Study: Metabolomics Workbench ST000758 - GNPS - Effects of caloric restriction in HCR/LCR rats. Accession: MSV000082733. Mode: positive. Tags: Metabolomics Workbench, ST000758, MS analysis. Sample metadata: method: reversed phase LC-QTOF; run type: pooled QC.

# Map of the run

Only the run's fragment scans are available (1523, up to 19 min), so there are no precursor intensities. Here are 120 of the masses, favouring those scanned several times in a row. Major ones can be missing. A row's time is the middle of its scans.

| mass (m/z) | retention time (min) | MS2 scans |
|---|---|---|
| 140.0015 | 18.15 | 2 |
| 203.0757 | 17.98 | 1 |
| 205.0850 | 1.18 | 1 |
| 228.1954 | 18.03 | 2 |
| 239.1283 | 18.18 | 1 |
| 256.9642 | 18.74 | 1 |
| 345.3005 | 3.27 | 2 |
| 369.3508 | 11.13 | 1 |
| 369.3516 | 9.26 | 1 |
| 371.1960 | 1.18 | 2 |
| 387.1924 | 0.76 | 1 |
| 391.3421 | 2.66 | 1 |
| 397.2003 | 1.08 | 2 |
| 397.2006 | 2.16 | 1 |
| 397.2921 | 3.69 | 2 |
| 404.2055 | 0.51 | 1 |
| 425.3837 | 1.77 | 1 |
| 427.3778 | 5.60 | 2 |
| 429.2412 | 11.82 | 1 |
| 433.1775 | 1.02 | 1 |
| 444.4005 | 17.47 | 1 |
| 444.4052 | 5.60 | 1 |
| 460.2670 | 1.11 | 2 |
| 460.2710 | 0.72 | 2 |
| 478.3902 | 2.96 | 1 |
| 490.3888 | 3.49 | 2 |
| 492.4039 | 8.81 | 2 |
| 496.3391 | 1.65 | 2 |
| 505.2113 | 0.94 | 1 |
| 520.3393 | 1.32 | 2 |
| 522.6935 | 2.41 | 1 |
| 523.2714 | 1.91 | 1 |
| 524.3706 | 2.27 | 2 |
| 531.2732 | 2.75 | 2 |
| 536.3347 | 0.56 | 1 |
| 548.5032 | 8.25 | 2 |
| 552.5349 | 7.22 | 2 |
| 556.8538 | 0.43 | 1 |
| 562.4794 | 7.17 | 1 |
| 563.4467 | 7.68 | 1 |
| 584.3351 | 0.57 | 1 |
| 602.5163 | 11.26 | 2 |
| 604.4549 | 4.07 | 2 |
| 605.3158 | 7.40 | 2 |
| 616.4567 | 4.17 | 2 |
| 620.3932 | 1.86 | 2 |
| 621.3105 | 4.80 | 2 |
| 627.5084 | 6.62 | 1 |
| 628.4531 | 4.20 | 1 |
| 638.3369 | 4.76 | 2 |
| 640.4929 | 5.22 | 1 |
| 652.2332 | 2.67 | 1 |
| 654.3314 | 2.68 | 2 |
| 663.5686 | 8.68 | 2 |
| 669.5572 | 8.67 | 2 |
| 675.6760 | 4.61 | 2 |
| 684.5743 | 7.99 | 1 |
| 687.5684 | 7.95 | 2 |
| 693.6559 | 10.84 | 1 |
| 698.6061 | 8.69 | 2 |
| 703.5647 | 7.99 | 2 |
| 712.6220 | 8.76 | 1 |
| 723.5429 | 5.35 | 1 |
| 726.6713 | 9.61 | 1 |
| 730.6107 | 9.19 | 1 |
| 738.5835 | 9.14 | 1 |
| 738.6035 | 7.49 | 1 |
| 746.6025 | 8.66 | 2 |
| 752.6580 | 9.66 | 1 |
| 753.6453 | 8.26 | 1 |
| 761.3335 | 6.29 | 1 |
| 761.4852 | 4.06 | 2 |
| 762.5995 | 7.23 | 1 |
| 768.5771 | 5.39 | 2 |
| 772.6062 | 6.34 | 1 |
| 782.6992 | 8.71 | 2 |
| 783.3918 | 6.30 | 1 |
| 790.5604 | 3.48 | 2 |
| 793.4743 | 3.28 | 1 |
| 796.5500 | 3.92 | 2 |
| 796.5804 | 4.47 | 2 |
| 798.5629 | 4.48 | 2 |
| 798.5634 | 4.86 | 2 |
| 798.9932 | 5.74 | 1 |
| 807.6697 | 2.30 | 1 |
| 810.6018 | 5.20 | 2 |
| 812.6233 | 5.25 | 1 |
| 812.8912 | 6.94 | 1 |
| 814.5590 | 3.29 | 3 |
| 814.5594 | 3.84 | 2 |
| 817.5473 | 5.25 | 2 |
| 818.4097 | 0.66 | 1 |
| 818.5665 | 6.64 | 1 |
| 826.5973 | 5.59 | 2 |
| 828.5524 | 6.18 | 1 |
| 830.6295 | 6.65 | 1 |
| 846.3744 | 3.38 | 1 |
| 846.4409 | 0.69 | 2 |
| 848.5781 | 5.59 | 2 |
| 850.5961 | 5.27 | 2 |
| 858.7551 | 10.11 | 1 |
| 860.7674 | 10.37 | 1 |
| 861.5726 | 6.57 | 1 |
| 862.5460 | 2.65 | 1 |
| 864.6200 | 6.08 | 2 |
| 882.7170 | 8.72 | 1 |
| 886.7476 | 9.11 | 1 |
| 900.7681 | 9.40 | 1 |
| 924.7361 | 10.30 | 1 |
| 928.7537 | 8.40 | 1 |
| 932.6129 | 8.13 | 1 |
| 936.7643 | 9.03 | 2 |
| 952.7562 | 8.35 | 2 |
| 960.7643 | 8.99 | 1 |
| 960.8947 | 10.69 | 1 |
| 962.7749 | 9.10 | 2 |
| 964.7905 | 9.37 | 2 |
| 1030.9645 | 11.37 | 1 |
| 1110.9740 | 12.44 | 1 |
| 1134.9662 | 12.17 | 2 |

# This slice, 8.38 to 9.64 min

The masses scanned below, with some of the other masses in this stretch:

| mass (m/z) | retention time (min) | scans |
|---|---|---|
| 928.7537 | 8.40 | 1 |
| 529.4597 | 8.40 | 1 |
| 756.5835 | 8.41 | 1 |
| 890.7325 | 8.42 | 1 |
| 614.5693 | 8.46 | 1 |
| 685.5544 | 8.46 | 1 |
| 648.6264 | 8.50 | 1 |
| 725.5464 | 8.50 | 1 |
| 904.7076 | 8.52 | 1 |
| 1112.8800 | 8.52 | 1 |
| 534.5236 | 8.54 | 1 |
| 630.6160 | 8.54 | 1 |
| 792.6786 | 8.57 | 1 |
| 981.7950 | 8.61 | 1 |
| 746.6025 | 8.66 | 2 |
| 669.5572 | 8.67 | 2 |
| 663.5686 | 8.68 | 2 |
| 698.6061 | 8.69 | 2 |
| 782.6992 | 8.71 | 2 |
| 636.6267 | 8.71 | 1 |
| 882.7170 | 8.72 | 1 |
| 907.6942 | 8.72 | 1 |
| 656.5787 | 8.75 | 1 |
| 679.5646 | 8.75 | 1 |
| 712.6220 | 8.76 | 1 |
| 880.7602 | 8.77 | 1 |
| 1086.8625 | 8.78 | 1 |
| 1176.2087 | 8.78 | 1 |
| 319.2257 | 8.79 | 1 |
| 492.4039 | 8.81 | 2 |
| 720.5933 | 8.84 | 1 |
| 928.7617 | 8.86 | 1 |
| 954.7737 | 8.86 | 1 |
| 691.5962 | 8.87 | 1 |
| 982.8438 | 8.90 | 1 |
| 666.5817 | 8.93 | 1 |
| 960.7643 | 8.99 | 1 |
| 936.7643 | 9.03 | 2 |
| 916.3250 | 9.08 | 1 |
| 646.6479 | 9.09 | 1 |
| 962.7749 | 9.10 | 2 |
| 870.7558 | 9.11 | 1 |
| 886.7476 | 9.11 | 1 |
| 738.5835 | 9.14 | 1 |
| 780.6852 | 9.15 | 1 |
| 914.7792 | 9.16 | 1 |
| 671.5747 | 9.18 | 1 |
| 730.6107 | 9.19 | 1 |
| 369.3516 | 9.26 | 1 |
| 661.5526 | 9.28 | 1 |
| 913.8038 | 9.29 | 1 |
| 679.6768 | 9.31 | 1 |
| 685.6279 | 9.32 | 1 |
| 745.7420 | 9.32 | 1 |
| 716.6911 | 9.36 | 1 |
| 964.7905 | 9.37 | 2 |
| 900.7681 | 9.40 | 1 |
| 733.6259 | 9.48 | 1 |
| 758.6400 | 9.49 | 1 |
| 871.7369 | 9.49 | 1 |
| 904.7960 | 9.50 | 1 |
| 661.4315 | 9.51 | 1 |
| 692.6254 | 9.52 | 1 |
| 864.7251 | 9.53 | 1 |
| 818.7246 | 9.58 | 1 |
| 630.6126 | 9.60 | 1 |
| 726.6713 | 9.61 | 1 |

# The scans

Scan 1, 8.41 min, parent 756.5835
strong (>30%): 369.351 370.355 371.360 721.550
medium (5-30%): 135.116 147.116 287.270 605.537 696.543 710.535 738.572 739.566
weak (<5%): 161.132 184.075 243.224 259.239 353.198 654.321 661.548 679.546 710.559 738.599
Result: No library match. Formula: undetermined. Precursor loses H2O + NH3 to 721.550.

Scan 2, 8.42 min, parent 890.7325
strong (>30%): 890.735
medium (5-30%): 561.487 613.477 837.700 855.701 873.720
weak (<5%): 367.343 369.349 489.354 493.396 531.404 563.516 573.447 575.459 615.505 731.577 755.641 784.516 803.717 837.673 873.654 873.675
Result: Ion formula probably C54H98NO8+. What was isolated is the M+2 isotope of that ion.

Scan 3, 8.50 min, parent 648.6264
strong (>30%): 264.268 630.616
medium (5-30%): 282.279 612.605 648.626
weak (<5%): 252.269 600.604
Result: Level 3: Cer 18:1;O2/24:1 | C42H81NO3 | [M+H]+.
Peak formulas, by exact mass: 264.268 = C18H34N+ | 282.279 = C18H36NO+ | 612.605 = C42H78NO+ loss of 2 H2O | 630.616 = C42H80NO2+ loss of H2O | 648.626 = precursor

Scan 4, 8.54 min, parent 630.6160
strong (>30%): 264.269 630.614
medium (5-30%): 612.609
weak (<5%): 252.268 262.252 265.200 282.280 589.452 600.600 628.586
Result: Comes out with scan 3, and together they fit one molecule, C42H81NO3, as [M+H]+ there and [M+H-H2O]+ here. That would make the ion C42H80NO2+.
Peak formulas, by exact mass: 252.268 = C17H34N+ | 262.252 = C18H32N+ | 264.269 = C18H34N+ | 282.280 = C18H36NO+ | 612.609 = C42H78NO+ loss of H2O | 630.614 = precursor

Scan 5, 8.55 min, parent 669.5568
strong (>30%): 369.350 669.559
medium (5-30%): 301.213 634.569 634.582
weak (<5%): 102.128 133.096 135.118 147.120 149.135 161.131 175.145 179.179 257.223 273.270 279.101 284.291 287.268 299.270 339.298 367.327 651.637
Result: Composition C42H78KO3+; not identified further. Another ion of the same compound would help confirm this. Confidence 0.96.
Peak formulas, by exact mass: 135.118 = C10H15+ | 179.179 = C13H23+ | 369.350 = C27H45+ | 669.559 = precursor

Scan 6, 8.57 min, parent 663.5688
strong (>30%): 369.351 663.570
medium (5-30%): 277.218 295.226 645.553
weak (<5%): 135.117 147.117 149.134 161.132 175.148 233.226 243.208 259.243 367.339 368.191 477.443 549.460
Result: Ion C45H75O3+, likely [M+H]+ of C45H74O3; structure open. Confidence 0.98. Likely class: Steroids and steroid derivatives.
Ranked candidates for C45H74O3 [M+H]+: CCCCCc1oc(CCCCCCC(=O)OC2CCC3(C)C(=CCC4C3CCC3(C)C(C(C)CCCC(C)C)CCC43)C2)c(C)c1C (0.14) | something else (0.86)
Peak formulas, by exact mass: 277.218 = C18H29O2+ | 295.226 = C18H31O3+ | 369.351 = C27H45+ | 477.443 = C35H57+ | 663.570 = precursor

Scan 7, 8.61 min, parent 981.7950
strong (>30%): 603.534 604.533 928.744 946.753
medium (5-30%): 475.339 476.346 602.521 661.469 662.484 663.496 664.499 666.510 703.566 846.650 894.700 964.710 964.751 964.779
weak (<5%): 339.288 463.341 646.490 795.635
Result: Ion formula probably C57H110N2O8P+.

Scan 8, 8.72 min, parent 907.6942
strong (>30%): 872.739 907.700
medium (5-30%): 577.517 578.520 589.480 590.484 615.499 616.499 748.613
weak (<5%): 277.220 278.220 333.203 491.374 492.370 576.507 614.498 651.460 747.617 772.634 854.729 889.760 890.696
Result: Composition C55H96NaO8+; not identified further. Another ion of the same compound would help confirm this.

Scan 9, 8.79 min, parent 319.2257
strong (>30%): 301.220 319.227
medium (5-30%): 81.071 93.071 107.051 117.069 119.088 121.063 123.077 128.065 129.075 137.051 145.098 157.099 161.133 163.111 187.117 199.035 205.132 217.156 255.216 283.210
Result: Composition C20H31O3+; not identified further. Some main peaks are unassigned, so the spectrum may be mixed.

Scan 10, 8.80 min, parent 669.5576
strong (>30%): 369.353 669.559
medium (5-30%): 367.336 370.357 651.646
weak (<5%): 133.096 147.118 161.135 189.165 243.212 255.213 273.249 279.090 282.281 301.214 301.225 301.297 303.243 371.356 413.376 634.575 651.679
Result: Ion formula probably C47H73O2+. A better scan would help confirm this. Confidence 0.72.
Ranked candidates for C47H72O2 [M+H]+: CC(C=CC1=C(C)CCCC1(C)C)=CC=CC(C)=CC(=O)OC1CCC2(C)C(=CCC3C2CCC2(C)C(C(C)CCCC(C)C)CCC32)C1 (0.16) | CC(C=CC1=C(C)CCCC1(C)C)=CC=CC(C)=CC(=O)OC1CCC2(C)C(=CCC3C4CC(C(C)CCCC(C)C)CC4(C)CCC32)C1 (0.07) | something else (0.77)
Peak formulas, by exact mass: 189.165 = C14H21+ | 243.212 = C18H27+ | 255.213 = C19H27+ | 367.336 = C27H43+ | 369.353 = C27H45+ | 669.559 = precursor

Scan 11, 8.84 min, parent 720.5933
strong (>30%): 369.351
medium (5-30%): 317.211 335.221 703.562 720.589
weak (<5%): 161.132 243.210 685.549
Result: Ion formula probably C45H79NNaO4+. Another ion of the same compound would help confirm this. Confidence 0.76.
Peak formulas, by exact mass: 703.562 = C45H76NaO4+ loss of NH3 | 720.589 = precursor

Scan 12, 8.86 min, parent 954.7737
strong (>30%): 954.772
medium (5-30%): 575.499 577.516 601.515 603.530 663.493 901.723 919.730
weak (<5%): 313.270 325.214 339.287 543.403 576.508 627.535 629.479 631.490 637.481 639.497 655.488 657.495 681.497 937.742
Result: Composition C57H105NNaO8+; not identified further. Another ion of the same compound would help confirm this. Confidence 0.92.
Peak formulas, by exact mass: 325.214 = C20H30NaO2+ | 339.287 = C19H40NaO3+ | 575.499 = C35H68NaO4+ | 603.530 = C37H72NaO4+ | 637.481 = C39H66NaO5+ | 639.497 = C39H68NaO5+ | 655.488 = C39H68NaO6+ | 937.742 = C57H102NaO8+ loss of NH3 | 954.772 = precursor

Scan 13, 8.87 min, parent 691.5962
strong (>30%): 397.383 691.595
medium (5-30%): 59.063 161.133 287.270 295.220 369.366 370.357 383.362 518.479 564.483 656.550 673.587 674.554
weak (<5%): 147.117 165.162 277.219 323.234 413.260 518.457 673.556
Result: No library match. Formula: undetermined. Precursor loses H2O to 673.587. By mass alone: 161.133 C12H17+.

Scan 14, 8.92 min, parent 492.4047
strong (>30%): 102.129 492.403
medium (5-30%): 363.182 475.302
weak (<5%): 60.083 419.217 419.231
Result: Ion formula probably C30H54NO4+. A better scan would help confirm this. Confidence 0.71.
Peak formulas, by exact mass: 102.129 = C6H16N+ | 492.403 = precursor

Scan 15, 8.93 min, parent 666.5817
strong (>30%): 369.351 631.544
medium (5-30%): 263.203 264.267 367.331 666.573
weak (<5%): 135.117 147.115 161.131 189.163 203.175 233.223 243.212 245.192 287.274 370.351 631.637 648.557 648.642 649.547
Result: Ion C44H76NO3+, likely [M+NH4]+ of C44H72O3; structure open. Confidence 0.98. Likely class: Steroids and steroid derivatives.
Ranked candidates for C44H72O3 [M+NH4]+: CCCCCc1ccc(CCCCCCCC(=O)OC2CCC3(C)C(=CCC4C3CCC3(C)C(C(C)CCCC(C)C)CCC43)C2)o1 (0.11) | CCCCCc1cc(C)c(CCCCCCC(=O)OC2CCC3(C)C(=CCC4C3CCC3(C)C(C(C)CCCC(C)C)CCC43)C2)o1 (0.05) | CCCc1cc(C)c(CCCCCCCCC(=O)OC2CCC3(C)C(=CCC4C3CCC3(C)C(C(C)CCCC(C)C)CCC43)C2)o1 (0.05) | CCCCCCCc1cc(C)c(CCCCC(=O)OC2CCC3(C)C(=CCC4C3CCC3(C)C(C(C)CCCC(C)C)CCC43)C2)o1 (0.05) | something else (0.74)
Peak formulas, by exact mass: 263.203 = C17H27O2+ | 264.267 = C18H34N+ | 369.351 = C27H45+ | 631.544 = C44H71O2+ loss of H2O + NH3

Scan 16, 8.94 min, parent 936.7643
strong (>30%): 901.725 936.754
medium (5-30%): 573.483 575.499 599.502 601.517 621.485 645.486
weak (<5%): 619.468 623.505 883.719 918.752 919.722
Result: Ion formula probably C59H102NO7+.
Peak formulas, by exact mass: 599.502 = C39H67O4+ | 601.517 = C39H69O4+ | 621.485 = C41H65O4+ | 901.725 = C59H97O6+ loss of H2O + NH3

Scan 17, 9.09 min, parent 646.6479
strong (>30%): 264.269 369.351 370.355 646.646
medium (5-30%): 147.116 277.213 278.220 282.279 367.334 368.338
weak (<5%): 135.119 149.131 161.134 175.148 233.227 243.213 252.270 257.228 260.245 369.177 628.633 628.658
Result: Level 3: Cer 18:1;O2/25:0 | C43H85NO3 | [M+H-H2O]+.
Peak formulas, by exact mass: 147.116 = C11H15+ | 264.269 = C18H34N+ | 282.279 = C18H36NO+ | 646.646 = precursor

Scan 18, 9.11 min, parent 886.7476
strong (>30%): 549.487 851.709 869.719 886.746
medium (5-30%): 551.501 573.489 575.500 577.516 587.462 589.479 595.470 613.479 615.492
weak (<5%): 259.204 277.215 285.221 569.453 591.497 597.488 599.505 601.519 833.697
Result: Ion formula probably C55H100NO7+.
Peak formulas, by exact mass: 549.487 = C35H65O4+ | 551.501 = C35H67O4+ | 573.489 = C37H65O4+ | 575.500 = C37H67O4+ | 577.516 = C37H69O4+ | 589.479 = C37H65O5+ | 613.479 = C39H65O5+ | 851.709 = C55H95O6+ loss of H2O + NH3 | 869.719 = C55H97O7+ loss of NH3 | 886.746 = precursor

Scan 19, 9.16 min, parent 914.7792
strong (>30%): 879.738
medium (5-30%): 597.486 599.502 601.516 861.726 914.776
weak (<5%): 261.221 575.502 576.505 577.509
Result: Ion formula probably C57H104NO7+.
Peak formulas, by exact mass: 597.486 = C39H65O4+ | 599.502 = C39H67O4+ | 601.516 = C39H69O4+ | 879.738 = C57H99O6+ loss of H2O + NH3 | 914.776 = precursor

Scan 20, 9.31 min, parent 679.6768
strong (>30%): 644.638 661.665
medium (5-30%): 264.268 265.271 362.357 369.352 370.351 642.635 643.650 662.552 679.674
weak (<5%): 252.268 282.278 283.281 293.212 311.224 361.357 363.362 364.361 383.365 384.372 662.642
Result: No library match. Formula: undetermined. Precursor loses H2O to 661.665, H2O + NH3 to 644.638.

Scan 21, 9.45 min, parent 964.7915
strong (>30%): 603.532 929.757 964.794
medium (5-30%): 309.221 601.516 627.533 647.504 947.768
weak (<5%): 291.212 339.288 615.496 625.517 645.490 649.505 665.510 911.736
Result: Ion formula probably C61H106NO7+.
Peak formulas, by exact mass: 309.221 = C22H29O+ | 601.516 = C39H69O4+ | 603.532 = C39H71O4+ | 627.533 = C41H71O4+ | 647.504 = C43H67O4+ | 929.757 = C61H101O6+ loss of H2O + NH3 | 947.768 = C61H103O7+ loss of NH3 | 964.794 = precursor

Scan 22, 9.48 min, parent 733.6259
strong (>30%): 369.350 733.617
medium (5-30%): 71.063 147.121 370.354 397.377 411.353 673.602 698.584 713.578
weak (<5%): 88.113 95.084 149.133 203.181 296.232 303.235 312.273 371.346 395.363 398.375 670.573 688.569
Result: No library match. Formula: undetermined. Precursor loses C2H7N to 688.569. By mass alone: 149.133 C11H17+, 88.113 C5H14N+.

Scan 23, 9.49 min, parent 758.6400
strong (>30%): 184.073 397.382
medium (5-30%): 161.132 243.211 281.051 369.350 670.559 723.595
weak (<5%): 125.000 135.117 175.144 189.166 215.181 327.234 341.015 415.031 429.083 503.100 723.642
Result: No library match. Tentative formulas, best first: C44H89NO6P+ 0.77. Assuming C44H89NO6P+: assigned product ions: 670.559 C39H77NO5P+, 397.382 C29H49+, 369.350 C27H45+, 327.234 C22H31O2+, 243.211 C18H27+, 184.073 C5H15NO4P+, 161.132 C12H17+.

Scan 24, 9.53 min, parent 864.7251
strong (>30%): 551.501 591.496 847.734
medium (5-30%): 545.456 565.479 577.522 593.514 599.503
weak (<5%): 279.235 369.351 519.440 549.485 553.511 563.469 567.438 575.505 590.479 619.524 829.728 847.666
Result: Ion formula probably C50H99NNaO8+. Another ion of the same compound would help confirm this. Confidence 0.57.
Peak formulas, by exact mass: 545.456 = C33H62NaO4+ | 577.522 = C37H69O4+ | 591.496 = C35H68NaO5+

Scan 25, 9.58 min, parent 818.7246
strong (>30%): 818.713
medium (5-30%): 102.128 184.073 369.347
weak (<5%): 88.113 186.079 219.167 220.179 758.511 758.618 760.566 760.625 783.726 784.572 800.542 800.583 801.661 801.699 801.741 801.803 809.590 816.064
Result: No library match. Formula: undetermined. By mass alone: 102.128 C6H16N+, 88.113 C5H14N+.

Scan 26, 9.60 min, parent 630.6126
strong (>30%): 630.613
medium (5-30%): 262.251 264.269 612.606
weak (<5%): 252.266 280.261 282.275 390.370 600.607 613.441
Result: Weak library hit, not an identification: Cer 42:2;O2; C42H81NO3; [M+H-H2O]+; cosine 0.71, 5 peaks. Tentative formulas, best first: C42H80NO2+ 0.83; C37H80N3O4+ 0.11. Assuming C42H80NO2+: fragments: 612.606 C42H78NO+, 600.607 C41H78NO+, 264.269 C18H34N+, 262.251 C18H32N+. Precursor loses H2O to 612.606.

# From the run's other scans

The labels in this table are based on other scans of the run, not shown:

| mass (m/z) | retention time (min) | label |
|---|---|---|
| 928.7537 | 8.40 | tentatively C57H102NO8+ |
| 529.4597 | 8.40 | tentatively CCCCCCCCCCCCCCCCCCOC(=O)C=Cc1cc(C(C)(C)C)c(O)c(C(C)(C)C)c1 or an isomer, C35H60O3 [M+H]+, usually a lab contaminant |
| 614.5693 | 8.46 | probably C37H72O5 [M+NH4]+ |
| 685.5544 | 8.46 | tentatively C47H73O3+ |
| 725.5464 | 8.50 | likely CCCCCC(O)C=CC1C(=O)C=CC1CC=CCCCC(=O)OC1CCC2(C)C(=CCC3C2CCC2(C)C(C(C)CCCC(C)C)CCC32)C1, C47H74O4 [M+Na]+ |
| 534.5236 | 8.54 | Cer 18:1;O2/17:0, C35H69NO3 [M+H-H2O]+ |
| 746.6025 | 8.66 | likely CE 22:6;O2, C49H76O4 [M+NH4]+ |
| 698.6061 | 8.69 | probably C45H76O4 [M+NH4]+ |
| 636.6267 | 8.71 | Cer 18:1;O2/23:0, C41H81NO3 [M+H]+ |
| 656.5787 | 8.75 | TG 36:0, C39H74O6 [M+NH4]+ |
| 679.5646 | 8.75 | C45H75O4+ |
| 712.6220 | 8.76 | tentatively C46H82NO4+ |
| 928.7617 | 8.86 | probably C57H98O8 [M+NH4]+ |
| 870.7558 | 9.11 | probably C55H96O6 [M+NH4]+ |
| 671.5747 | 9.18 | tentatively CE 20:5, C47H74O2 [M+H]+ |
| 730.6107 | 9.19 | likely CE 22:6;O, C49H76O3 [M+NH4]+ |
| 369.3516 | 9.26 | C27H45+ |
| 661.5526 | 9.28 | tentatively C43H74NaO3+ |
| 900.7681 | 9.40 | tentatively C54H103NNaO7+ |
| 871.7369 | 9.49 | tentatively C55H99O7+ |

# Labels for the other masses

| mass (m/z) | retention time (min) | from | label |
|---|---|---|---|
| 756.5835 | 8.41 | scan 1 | not assigned |
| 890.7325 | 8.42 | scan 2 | perhaps an isotope peak of C54H98NO8+ |
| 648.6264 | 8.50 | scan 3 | Cer 18:1;O2/24:1, C42H81NO3 [M+H]+ |
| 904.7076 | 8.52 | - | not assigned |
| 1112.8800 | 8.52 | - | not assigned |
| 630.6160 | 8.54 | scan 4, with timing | probably [M+H-H2O]+ of the molecule that gives 648.6264 (Cer 18:1;O2/24:1) |
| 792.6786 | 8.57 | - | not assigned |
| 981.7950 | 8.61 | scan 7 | tentatively C57H110N2O8P+ |
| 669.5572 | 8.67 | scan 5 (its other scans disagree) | probably C42H78KO3+ |
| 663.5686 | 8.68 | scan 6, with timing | probably [M+H-H2O]+ of the molecule that gives 698.6061 (C45H76O4) |
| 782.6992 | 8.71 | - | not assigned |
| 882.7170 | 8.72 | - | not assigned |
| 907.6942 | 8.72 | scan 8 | probably C55H96NaO8+ |
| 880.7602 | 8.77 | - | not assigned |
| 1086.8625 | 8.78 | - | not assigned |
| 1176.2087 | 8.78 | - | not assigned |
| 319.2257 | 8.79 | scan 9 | probably C20H31O3+ (the spectrum may be mixed) |
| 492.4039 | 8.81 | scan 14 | tentatively C30H54NO4+ |
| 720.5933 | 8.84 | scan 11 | tentatively C45H79NNaO4+ |
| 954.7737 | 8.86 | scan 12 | probably C57H105NNaO8+ |
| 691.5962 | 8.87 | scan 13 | not assigned |
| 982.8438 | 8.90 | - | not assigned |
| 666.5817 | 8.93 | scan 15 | probably C44H72O3 [M+NH4]+ |
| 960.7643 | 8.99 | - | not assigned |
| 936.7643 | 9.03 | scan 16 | tentatively C59H102NO7+ |
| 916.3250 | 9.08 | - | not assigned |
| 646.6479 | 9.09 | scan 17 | Cer 18:1;O2/25:0, C43H85NO3 [M+H-H2O]+ |
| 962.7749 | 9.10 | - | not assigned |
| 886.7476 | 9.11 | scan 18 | tentatively C55H100NO7+ |
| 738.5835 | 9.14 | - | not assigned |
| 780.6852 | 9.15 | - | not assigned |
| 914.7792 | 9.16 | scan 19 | tentatively C57H104NO7+ |
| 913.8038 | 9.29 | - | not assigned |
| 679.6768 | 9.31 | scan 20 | not assigned |
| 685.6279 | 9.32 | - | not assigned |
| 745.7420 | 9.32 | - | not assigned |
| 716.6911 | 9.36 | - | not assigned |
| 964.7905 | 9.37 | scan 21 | tentatively C61H106NO7+ |
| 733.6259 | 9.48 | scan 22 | not assigned |
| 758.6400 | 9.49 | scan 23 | not assigned |
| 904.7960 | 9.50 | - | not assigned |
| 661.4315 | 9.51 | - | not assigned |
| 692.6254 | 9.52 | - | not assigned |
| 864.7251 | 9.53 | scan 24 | tentatively C50H99NNaO8+ |
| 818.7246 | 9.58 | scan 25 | not assigned |
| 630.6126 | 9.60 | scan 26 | not assigned |
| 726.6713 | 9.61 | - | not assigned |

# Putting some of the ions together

- At 8.50 min, 2 masses probably come from one molecule, Cer 18:1;O2/24:1 (C42H81NO3): 648.6264 [M+H]+ and 630.6160 [M+H-H2O]+.
- At 8.69 min, 2 masses probably come from one molecule, C45H76O4: 698.6061 [M+NH4]+ and 663.5686 [M+H-H2O]+.